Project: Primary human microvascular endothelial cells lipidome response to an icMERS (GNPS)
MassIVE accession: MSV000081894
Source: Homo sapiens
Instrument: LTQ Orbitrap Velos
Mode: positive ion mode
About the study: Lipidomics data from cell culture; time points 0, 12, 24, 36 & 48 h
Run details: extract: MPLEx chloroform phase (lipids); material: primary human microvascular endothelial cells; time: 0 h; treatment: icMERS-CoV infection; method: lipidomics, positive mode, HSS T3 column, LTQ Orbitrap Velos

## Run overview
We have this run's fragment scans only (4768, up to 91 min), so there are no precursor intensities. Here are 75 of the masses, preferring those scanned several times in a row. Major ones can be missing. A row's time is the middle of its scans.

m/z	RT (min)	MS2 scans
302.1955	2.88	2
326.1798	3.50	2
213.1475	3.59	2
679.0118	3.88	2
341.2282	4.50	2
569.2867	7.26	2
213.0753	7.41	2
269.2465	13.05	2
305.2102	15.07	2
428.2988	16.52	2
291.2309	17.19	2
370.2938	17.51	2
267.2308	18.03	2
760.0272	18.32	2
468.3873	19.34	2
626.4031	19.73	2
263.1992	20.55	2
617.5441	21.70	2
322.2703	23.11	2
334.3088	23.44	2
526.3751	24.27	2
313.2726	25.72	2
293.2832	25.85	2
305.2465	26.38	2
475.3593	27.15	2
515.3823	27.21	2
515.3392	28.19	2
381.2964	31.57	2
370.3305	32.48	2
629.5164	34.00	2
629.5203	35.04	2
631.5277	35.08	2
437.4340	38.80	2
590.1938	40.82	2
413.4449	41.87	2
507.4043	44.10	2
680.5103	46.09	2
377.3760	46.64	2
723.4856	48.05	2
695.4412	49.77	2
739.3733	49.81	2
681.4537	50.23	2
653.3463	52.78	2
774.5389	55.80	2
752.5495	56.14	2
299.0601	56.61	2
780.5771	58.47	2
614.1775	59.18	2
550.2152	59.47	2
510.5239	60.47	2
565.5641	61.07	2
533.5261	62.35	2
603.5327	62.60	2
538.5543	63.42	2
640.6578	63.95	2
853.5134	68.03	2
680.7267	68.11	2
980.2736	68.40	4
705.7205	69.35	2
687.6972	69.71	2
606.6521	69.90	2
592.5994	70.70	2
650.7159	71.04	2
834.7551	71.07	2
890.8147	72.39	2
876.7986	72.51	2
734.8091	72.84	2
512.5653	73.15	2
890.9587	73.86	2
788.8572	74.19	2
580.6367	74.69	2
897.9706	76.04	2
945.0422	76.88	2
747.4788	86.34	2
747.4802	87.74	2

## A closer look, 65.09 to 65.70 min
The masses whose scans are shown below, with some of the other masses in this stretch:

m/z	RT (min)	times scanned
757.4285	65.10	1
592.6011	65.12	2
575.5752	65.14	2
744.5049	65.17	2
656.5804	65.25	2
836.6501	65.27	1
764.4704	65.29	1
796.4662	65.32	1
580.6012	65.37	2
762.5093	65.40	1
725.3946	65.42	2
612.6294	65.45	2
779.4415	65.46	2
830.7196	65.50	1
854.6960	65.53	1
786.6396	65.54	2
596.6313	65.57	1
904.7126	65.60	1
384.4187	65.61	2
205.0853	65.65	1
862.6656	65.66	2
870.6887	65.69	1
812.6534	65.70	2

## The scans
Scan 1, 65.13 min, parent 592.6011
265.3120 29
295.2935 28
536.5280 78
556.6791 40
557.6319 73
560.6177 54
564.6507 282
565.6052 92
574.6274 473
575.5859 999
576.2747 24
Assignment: Reads as inorganic or metal-containing ion. Confidence 0.65.

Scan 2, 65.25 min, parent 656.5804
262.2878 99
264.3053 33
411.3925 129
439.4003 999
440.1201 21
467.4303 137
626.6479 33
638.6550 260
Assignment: Ion formula C39H78NO6+; adduct and structure open. Confidence 0.98. Class: Glycerolipids. This scan alone may not settle the call.

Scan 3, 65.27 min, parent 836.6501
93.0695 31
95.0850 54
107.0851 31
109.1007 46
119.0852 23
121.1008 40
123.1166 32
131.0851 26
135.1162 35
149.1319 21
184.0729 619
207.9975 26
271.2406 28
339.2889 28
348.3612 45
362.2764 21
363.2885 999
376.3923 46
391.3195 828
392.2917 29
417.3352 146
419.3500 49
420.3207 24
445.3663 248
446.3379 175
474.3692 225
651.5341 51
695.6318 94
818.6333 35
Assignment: Best ion formula, uncertain: C49H91NO7P+. Confidence 0.78.
Annotated peaks:
- m/z 695.6318 C47H83O3+
- m/z 474.3692 C26H53NO4P+
- m/z 446.3379 C24H49NO4P+
- m/z 445.3663 C29H49O3+
- m/z 419.3500 C27H47O3+
- m/z 417.3352 C27H45O3+
- m/z 391.3195 C25H43O3+
- m/z 376.3923 C26H50N+
- m/z 363.2885 C23H39O3+
- m/z 348.3612 C24H46N+
- m/z 184.0729 C5H15NO4P+
- m/z 121.1008 C9H13+
- m/z 109.1007 C8H13+
- m/z 95.0850 C7H11+

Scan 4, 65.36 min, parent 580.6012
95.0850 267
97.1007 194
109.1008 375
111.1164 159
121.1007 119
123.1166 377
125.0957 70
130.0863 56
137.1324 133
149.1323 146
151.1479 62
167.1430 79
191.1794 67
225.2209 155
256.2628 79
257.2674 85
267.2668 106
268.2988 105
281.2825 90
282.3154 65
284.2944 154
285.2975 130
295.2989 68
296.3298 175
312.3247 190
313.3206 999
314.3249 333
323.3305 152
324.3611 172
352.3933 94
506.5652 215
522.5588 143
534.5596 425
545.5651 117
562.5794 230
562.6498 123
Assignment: Best ion formula, uncertain: C38H78NO2+. This scan alone may not settle the call. Confidence 0.73.
Annotated peaks:
- m/z 545.5651 C38H73O+
- m/z 534.5596 C36H72NO+
- m/z 522.5588 C35H72NO+
- m/z 506.5652 C35H72N+
- m/z 352.3933 C24H50N+
- m/z 324.3611 C22H46N+
- m/z 323.3305 C22H43O+
- m/z 312.3247 C20H42NO+
- m/z 296.3298 C20H42N+
- m/z 295.2989 C20H39O+
- m/z 284.2944 C18H38NO+
- m/z 282.3154 C19H40N+
- m/z 281.2825 C19H37O+
- m/z 268.2988 C18H38N+
- m/z 267.2668 C18H35O+
- m/z 256.2628 C16H34NO+
- m/z 225.2209 C15H29O+
- m/z 191.1794 C14H23+
- m/z 167.1430 C11H19O+
- m/z 151.1479 C11H19+
- m/z 149.1323 C11H17+
- m/z 137.1324 C10H17+
- m/z 130.0863 C6H12NO2+
- m/z 125.0957 C8H13O+
- m/z 123.1166 C9H15+
- m/z 121.1007 C9H13+
- m/z 111.1164 C8H15+
- m/z 109.1008 C8H13+
- m/z 97.1007 C7H13+
- m/z 95.0850 C7H11+

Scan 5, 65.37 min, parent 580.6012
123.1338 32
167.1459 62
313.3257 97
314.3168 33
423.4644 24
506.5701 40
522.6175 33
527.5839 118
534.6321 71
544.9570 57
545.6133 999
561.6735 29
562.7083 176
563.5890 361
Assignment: Best ion formula, uncertain: C38H78NO2+. This scan alone may not settle the call. Much of the strong signal is not assigned to this ion.

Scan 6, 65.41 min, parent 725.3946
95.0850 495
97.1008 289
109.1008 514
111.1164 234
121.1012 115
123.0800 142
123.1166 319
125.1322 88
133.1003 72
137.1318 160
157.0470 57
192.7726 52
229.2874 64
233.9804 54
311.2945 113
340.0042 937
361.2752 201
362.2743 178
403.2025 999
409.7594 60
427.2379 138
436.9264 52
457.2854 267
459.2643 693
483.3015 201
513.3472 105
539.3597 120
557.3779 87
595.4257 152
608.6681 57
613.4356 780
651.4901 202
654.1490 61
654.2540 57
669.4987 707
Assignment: By mass alone: 137.1318 C10H17+, 133.1003 C10H13+, 125.1322 C9H17+, 123.1166 C9H15+, 123.0800 C8H11O+, 121.1012 C9H13+, 111.1164 C8H15+, 109.1008 C8H13+, 97.1008 C7H13+, 95.0850 C7H11+.

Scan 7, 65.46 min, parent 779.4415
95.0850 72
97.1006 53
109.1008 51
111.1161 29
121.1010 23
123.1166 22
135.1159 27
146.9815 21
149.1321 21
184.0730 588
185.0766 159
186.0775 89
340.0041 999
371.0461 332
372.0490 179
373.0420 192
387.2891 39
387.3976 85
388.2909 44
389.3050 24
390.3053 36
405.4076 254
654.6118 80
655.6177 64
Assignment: By mass alone: 109.1008 C8H13+, 97.1006 C7H13+, 95.0850 C7H11+.

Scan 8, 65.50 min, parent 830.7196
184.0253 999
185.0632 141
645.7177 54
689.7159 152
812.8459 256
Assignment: Best ion formula, uncertain: C52H96NO6+.

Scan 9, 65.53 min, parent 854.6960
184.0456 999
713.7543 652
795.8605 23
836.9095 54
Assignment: Best ion formula, uncertain: C50H97NO7P+. This scan alone may not settle the call.

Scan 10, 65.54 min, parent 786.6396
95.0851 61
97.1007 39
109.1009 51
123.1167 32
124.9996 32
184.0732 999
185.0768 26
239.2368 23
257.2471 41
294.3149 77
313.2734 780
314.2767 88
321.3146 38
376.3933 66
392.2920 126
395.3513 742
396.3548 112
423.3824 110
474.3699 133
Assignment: By mass alone: 109.1009 C8H13+, 95.0851 C7H11+.

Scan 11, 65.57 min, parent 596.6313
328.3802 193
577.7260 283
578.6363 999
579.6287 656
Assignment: Best ion formula, uncertain: C39H82NO2+.

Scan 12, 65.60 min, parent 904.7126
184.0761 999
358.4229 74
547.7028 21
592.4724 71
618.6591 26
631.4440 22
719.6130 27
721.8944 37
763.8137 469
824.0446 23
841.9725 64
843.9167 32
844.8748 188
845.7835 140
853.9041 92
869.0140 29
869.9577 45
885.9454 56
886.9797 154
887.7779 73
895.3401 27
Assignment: Likely the lipid PC O-46:6 (C54H98NO7P, [M+H]+). Confidence 0.75.
Annotated peaks:
- m/z 184.0761 C12H10NO+

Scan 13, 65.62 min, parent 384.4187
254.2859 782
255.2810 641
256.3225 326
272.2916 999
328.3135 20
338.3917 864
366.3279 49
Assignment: Ion formula C25H54NO+; adduct and structure open. This scan alone may not settle the call.

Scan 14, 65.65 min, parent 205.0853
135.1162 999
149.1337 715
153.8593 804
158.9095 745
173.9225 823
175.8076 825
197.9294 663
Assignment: Best ion formula, uncertain: C12H13O3+. This scan alone may not settle the call.

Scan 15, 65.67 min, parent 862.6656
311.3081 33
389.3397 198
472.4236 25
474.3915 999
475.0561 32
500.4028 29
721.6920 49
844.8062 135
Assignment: Ion formula C51H93NO7P+; adduct and structure open. Confidence 0.93. Class: Glycerophospholipids. This scan alone may not settle the call.
Annotated peaks:
- m/z 474.3915 C30H52NO3+
- m/z 389.3397 C26H45O2+

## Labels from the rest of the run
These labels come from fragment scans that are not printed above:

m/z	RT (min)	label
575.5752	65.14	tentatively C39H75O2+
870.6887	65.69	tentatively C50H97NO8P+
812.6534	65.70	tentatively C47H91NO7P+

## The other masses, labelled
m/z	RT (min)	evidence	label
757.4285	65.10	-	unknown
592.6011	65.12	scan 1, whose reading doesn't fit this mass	unknown
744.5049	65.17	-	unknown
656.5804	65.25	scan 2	probably C39H78NO6+
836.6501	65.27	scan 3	tentatively C49H91NO7P+
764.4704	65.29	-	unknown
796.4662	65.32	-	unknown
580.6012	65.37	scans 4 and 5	tentatively C38H78NO2+
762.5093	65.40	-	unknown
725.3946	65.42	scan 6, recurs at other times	unknown (perhaps background, or a peak's tail)
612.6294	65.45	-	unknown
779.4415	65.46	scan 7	unknown
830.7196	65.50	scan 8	tentatively C52H96NO6+
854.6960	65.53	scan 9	tentatively C50H97NO7P+
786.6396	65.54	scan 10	unknown
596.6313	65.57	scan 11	tentatively C39H82NO2+
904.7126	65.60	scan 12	likely PC O-46:6, C54H98NO7P [M+H]+
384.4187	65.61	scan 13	probably C25H54NO+
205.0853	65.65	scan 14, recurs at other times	tentatively C12H13O3+ (perhaps background, or a peak's tail)
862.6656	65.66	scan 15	probably C51H93NO7P+